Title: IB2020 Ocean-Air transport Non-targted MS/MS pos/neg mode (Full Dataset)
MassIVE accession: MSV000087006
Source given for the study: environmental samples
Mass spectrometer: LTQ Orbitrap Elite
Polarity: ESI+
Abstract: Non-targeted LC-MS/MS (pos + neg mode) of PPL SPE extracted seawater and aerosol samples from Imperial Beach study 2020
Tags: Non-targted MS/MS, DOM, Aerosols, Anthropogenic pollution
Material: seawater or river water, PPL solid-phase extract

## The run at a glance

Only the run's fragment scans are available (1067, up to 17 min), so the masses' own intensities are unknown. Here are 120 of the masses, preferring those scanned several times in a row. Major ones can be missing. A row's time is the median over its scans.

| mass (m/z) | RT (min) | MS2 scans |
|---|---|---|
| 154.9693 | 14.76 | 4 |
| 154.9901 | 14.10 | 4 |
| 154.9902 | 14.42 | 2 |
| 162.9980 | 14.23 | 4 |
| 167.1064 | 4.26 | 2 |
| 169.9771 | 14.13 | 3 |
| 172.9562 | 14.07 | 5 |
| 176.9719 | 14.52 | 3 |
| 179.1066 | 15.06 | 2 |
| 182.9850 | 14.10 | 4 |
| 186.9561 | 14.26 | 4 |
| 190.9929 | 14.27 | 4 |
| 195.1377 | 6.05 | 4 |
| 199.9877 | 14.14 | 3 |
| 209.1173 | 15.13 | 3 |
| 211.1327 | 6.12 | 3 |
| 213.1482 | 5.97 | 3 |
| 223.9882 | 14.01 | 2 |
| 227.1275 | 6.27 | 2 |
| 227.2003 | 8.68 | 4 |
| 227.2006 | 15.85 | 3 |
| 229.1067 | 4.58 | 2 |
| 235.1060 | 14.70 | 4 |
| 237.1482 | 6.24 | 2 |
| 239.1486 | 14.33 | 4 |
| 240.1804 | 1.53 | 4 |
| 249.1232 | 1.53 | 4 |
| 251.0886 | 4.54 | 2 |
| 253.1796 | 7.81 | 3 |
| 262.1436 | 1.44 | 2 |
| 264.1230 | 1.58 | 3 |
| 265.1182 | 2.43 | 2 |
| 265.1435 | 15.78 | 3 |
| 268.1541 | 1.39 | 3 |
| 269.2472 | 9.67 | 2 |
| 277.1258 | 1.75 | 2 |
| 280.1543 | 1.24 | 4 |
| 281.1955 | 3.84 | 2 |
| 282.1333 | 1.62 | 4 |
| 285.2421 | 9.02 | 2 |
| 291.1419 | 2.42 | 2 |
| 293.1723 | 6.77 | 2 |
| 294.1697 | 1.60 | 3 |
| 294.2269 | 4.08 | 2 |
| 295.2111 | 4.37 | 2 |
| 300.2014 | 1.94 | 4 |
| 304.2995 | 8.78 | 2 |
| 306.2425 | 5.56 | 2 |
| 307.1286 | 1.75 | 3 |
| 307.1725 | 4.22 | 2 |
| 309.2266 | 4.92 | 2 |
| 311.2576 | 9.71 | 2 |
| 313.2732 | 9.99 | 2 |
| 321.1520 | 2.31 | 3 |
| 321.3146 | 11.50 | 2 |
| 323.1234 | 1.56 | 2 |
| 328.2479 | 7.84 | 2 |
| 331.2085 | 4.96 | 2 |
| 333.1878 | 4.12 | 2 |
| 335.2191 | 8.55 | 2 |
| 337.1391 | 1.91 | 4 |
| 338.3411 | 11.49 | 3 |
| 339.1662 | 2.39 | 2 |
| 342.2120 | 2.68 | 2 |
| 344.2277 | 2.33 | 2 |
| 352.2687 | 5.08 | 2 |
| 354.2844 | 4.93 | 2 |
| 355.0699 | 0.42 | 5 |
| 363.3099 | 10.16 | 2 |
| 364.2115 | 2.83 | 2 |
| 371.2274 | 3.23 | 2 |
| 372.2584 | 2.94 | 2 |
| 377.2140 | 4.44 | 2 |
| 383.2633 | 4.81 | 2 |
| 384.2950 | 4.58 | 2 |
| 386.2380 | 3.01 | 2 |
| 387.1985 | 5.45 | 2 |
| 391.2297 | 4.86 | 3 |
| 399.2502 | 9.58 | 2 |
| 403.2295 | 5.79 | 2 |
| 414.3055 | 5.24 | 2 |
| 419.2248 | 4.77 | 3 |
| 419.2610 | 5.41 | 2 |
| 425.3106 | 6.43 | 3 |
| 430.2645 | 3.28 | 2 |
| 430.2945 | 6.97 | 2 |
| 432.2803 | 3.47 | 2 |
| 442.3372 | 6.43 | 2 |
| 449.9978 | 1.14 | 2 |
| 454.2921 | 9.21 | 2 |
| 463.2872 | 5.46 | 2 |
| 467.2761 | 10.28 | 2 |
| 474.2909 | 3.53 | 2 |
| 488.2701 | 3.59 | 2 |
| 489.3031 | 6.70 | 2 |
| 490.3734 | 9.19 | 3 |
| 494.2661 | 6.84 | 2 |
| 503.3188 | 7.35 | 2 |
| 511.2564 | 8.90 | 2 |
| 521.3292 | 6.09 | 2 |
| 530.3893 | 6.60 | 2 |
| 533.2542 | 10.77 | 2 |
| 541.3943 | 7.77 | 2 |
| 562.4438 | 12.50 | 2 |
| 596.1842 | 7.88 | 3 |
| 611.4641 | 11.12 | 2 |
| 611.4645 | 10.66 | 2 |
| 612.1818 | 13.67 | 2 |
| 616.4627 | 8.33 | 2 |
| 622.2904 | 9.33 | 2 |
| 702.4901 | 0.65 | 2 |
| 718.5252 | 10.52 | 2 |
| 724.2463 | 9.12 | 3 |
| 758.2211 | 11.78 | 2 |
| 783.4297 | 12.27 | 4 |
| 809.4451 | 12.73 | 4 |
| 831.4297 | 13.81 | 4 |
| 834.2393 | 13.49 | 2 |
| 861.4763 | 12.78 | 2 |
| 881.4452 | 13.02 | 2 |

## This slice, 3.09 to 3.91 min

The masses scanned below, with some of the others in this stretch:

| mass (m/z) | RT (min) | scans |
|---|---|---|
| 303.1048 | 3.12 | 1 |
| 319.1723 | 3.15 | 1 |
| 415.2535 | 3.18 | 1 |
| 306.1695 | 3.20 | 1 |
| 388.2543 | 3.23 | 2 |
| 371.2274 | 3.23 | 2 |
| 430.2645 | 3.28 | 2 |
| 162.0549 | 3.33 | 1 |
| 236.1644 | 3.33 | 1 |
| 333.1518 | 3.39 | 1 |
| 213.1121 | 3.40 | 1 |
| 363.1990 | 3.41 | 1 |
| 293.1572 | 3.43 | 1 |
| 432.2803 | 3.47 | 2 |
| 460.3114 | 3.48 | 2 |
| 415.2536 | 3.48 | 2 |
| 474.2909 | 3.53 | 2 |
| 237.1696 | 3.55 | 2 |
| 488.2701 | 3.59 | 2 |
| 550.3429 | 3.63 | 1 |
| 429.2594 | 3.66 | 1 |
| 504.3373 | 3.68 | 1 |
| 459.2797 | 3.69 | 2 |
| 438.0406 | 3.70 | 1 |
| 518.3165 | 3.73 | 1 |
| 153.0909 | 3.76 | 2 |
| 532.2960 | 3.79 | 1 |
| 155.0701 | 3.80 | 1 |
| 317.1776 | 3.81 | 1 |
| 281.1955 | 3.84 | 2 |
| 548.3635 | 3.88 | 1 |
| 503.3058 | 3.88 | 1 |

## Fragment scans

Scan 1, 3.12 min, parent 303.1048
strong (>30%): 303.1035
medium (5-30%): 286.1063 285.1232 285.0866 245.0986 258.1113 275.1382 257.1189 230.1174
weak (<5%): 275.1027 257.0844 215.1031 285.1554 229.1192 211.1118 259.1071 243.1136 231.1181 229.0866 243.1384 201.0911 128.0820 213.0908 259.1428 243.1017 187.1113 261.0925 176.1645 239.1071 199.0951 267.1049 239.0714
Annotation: Reads as calcium adduct ion (CaC11H23N2O3S+). Estimated probability 0.59.

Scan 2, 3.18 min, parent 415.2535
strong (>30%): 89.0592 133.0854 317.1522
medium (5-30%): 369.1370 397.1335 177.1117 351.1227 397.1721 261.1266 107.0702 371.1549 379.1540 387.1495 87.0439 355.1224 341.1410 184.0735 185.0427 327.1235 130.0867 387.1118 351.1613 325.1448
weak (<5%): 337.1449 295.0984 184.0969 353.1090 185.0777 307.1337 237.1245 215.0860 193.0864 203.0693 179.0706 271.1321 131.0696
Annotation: Tentatively Nonaethylene glycol, OCCOCCOCCOCCOCCOCCOCCOCCOCCO (C18H38O10, [M+H]+). Estimated probability 0.57. Likely class: Organooxygen compounds.
Chance of each structure for C18H38O10 [M+H]+:
  Nonaethylene glycol, OCCOCCOCCOCCOCCOCCOCCOCCOCCO (0.57)
  other (0.43)
Peak assignments:
  87.0439: C4H7O2+
  89.0592: C4H9O2+
  107.0702: C4H11O3+
  133.0854: C6H13O3+
  177.1117: C8H17O4+
  185.0427: C8H9O5+

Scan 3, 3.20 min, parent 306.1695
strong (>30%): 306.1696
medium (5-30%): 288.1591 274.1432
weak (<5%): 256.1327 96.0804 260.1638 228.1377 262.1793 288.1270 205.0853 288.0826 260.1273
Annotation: Ion C17H24NO4+, likely [M+H]+ of C17H23NO4; structure open. Estimated probability 0.92.
Chance of each structure for C17H23NO4 [M+H]+:
  COC1CC=C2CCN3CCCC4(O)COC(=O)C=C4C23C1 (0.21)
  COC1CC=C2CCN3CCCC4(CO)OC(=O)C=C4C23C1 (0.06)
  CCC1=CC2CC3(OC(=O)C=C13)C1CCC(C(OC)OC)N21 (0.04)
  COC(=O)CCC1CC2=CC(=O)OC23CC1N1CCCCC13 (in silico) (0.03)
  other (0.66)
Peak assignments:
  96.0804: C6H10N+
  205.0853: C12H13O3+
  228.1377: C15H18NO+ (C2H6O3 lost)
  256.1327: C16H18NO2+
  260.1638: C16H22NO2+ (CH2O2 lost)
  262.1793: C16H24NO2+ (CO2 lost)
  274.1432: C16H20NO3+ (CH4O lost)
  306.1696: precursor

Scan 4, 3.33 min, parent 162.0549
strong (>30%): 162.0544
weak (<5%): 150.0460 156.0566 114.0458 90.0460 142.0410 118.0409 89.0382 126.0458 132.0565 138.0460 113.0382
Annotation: The ion is C9H8NO2+.

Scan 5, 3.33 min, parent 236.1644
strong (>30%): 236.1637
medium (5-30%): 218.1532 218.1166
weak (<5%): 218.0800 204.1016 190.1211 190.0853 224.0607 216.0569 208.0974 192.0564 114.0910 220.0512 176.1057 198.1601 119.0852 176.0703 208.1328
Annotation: Ion C14H22NO2+, likely [M+H]+ of C14H21NO2; structure open.

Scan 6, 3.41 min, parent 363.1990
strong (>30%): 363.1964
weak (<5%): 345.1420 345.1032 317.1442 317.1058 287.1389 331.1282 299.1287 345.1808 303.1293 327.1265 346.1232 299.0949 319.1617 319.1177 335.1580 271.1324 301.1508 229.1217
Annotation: Best ion formula, uncertain: C15H32NaO8+. Another ion of the same compound would help confirm this.

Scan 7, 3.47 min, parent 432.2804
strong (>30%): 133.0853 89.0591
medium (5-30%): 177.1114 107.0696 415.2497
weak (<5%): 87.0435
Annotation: [M+NH4]+ of C18H38O10, probably Nonaethylene glycol, OCCOCCOCCOCCOCCOCCOCCOCCOCCO. Estimated probability 0.88. Likely class: Organooxygen compounds.
Chance of each structure for C18H38O10 [M+NH4]+:
  Nonaethylene glycol, OCCOCCOCCOCCOCCOCCOCCOCCOCCO (0.88)
  other (0.12)
Peak assignments:
  87.0435: C4H7O2+
  89.0591: C4H9O2+ (*CCOCCO)
  107.0696: C4H11O3+ (*OCCOCCO)
  133.0853: C6H13O3+ (*CCOCCOCCO)
  177.1114: C8H17O4+ (*CCOCCOCCOCCO)

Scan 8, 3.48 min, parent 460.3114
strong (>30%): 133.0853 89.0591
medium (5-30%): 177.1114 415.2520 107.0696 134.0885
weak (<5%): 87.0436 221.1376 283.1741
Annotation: Tentatively PEG-10EO, CCOCCOCCOCCOCCOCCOCCOCCOCCOCCO (C20H42O10, [M+NH4]+). Estimated probability 0.55. Likely class: Organooxygen compounds.
Chance of each structure for C20H42O10 [M+NH4]+:
  PEG-10EO, CCOCCOCCOCCOCCOCCOCCOCCOCCOCCO (0.55)
  other (0.45)
Peak assignments:
  87.0436: C4H7O2+
  89.0591: C4H9O2+
  107.0696: C4H11O3+
  133.0853: C6H13O3+
  177.1114: C8H17O4+
  415.2520: C18H39O10+ (C2H7N lost)

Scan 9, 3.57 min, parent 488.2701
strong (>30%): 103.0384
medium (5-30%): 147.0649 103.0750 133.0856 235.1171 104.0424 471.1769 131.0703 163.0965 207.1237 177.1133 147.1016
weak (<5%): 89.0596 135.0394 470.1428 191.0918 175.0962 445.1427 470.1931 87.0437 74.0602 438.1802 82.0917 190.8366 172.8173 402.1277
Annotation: Ion C20H42NO12+, likely [M+NH4]+ of C20H38O12; structure open. Estimated probability 0.87. Likely class: Carboxylic acids and derivatives.
Chance of each structure for C20H38O12 [M+NH4]+:
  CCOC(=O)COCCOCCOCCOCCOCCOCCOCCOCC(=O)O (in silico) (0.15)
  COC(=O)CCOCCOCCOCCOCCOCCOCCOCCOCC(=O)O (0.13)
  COC(=O)COCCOCCOCCOCCOCCOCCOCCOCC(=O)OC (0.04)
  CC(=O)OCCOCCOCCOCCOCCOCCOCCOCCOCC(=O)O (0.03)
  other (0.65)
Peak assignments:
  89.0596: C4H9O2+
  103.0384: C4H7O3+
  103.0750: C5H11O2+
  131.0703: C6H11O3+
  133.0856: C6H13O3+
  147.0649: C6H11O4+
  147.1016: C7H15O3+
  163.0965: C7H15O4+
  175.0962: C8H15O4+
  235.1171: C10H19O6+

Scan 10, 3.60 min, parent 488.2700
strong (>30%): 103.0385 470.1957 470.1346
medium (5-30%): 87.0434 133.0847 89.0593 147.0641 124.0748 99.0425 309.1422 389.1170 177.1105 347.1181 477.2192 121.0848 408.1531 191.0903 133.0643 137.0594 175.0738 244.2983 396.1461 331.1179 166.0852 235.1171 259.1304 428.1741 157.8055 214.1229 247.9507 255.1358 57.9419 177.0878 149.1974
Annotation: Ion C20H42NO12+, likely [M+NH4]+ of C20H38O12; structure open. A better scan would help confirm this. Estimated probability 0.87.
Peak assignments:
  87.0434: C4H7O2+
  89.0593: C4H9O2+
  103.0385: C4H7O3+
  121.0848: C5H13O3+
  133.0643: C9H9O+
  133.0847: C6H13O3+
  137.0594: C8H9O2+
  147.0641: C6H11O4+
  166.0852: C9H12NO2+
  175.0738: C11H11O2+
  177.1105: C8H17O4+
  191.0903: C8H15O5+
  235.1171: C10H19O6+
  255.1358: C17H19O2+

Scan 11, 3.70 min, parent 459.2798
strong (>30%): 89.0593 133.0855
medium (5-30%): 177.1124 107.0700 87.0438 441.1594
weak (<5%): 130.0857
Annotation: [M+H]+ of C20H42O11, probably decaethylene glycol, OCCOCCOCCOCCOCCOCCOCCOCCOCCOCCO. Estimated probability 0.71. Likely class: Organooxygen compounds.
Chance of each structure for C20H42O11 [M+H]+:
  decaethylene glycol, OCCOCCOCCOCCOCCOCCOCCOCCOCCOCCO (0.71)
  other (0.29)
Peak assignments:
  87.0438: C4H7O2+
  89.0593: C4H9O2+ (*CCOCCO)
  107.0700: C4H11O3+ (*OCCOCCO)
  133.0855: C6H13O3+ (*CCOCCOCCO)

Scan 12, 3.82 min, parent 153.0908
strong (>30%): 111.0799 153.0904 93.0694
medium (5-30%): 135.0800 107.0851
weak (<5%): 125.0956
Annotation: The ion is C9H13O2+. Estimated probability 1.00.
Peak assignments:
  93.0694: C7H9+ (C2H4O2 lost)
  107.0851: C8H11+ (CH2O2 lost)
  111.0799: C7H11O+ (C2H2O lost)
  135.0800: C9H11O+ (H2O lost)
  153.0904: precursor

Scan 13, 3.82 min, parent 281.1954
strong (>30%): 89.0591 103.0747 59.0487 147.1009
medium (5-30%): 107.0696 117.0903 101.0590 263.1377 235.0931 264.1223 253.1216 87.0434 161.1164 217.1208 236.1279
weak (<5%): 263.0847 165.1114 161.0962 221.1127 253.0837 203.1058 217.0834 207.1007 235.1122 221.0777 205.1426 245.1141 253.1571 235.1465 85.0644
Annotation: Ion C13H29O6+, likely [M+H]+ of C13H28O6; structure open. Estimated probability 0.99. Likely class: Organooxygen compounds.
Peak assignments:
  59.0487: C3H7O+
  87.0434: C4H7O2+
  89.0591: C4H9O2+
  101.0590: C5H9O2+
  103.0747: C5H11O2+
  107.0696: C4H11O3+
  117.0903: C6H13O2+
  147.1009: C7H15O3+
  161.1164: C8H17O3+
  165.1114: C7H17O4+

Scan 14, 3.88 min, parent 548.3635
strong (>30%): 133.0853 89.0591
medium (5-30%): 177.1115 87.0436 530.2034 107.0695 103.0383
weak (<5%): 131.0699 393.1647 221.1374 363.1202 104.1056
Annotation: Ion C24H54NO12+, likely [M+NH4]+ of C24H50O12; structure open. Estimated probability 0.93. Likely class: Organooxygen compounds.
Chance of each structure for C24H50O12 [M+NH4]+:
  CCOCCOCCOCCOCCOCCOCCOCCOCCOCCOCCOCCO (in silico) (0.13)
  other (0.87)
Peak assignments:
  87.0436: C4H7O2+
  89.0591: C4H9O2+
  103.0383: C4H7O3+
  107.0695: C4H11O3+
  131.0699: C6H11O3+
  133.0853: C6H13O3+
  177.1115: C8H17O4+

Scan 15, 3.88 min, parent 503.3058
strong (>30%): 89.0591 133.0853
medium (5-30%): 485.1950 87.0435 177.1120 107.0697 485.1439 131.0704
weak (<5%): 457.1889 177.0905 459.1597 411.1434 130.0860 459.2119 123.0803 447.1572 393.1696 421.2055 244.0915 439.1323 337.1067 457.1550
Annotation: [M+H]+ of C22H46O12, probably undecaethylene glycol, OCCOCCOCCOCCOCCOCCOCCOCCOCCOCCOCCO. Estimated probability 0.78. Likely class: Organooxygen compounds. A better scan would help confirm this.
Chance of each structure for C22H46O12 [M+H]+:
  undecaethylene glycol, OCCOCCOCCOCCOCCOCCOCCOCCOCCOCCOCCO (0.78)
  other (0.22)
Peak assignments:
  87.0435: C4H7O2+
  89.0591: C4H9O2+ (*CCOCCO)
  107.0697: C4H11O3+ (*OCCOCCO)
  131.0704: C6H11O3+
  133.0853: C6H13O3+ (*CCOCCOCCO)
  177.0905: C11H13O2+
  177.1120: C8H17O4+ (*CCOCCOCCOCCO)

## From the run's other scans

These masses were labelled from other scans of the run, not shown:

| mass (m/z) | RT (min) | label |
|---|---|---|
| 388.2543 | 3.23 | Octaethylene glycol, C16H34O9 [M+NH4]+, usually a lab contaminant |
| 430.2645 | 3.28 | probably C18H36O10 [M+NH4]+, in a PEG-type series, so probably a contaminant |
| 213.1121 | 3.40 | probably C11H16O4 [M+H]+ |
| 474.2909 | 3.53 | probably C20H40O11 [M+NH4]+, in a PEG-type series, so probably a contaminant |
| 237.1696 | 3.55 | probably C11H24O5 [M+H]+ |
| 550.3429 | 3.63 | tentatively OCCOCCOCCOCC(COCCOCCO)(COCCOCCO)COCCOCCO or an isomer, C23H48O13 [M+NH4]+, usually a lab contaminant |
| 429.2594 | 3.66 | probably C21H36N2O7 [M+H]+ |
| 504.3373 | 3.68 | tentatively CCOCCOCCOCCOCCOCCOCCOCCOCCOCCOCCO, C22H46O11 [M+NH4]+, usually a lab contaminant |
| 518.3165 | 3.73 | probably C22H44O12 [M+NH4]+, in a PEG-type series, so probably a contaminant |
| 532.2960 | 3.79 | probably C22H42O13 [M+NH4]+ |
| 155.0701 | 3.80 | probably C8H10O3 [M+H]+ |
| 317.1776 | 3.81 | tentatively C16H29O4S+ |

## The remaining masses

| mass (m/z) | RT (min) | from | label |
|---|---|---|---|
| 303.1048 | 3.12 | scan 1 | probably a calcium adduct ion |
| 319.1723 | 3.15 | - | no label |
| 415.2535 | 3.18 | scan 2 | tentatively Nonaethylene glycol, C18H38O10 [M+H]+, usually a lab contaminant |
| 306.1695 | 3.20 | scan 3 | probably C17H23NO4 [M+H]+ |
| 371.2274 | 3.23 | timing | probably [M+H]+ of the molecule that gives 388.2543 (Octaethylene glycol), usually a lab contaminant |
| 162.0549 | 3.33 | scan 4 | probably C9H8NO2+ |
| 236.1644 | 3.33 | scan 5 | probably C14H21NO2 [M+H]+ |
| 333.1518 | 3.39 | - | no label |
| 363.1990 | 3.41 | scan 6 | tentatively C15H32NaO8+ |
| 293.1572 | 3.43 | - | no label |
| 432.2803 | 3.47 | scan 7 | likely Nonaethylene glycol, C18H38O10 [M+NH4]+, usually a lab contaminant |
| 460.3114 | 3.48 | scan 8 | tentatively PEG-10EO, C20H42O10 [M+NH4]+, usually a lab contaminant |
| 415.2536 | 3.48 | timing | probably [M+H]+ of the molecule that gives 432.2803 (likely Nonaethylene glycol), usually a lab contaminant |
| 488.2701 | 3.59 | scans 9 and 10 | probably C20H38O12 [M+NH4]+ |
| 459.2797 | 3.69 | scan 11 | likely decaethylene glycol, C20H42O11 [M+H]+, usually a lab contaminant |
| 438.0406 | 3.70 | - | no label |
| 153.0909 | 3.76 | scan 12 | C9H13O2+ |
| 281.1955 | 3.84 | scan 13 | probably C13H28O6 [M+H]+ |
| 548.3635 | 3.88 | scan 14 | probably C24H50O12 [M+NH4]+, in a PEG-type series, so probably a contaminant |
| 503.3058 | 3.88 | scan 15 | likely undecaethylene glycol, C22H46O12 [M+H]+, usually a lab contaminant |

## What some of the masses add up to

- At 3.23 min, 2 masses probably come from one molecule, Octaethylene glycol (C16H34O9), usually a lab contaminant: 388.2543 [M+NH4]+ and 371.2274 [M+H]+.
- At 3.47 min, 2 masses probably come from one molecule, likely Nonaethylene glycol (C18H38O10), usually a lab contaminant: 432.2803 [M+NH4]+ and 415.2536 [M+H]+.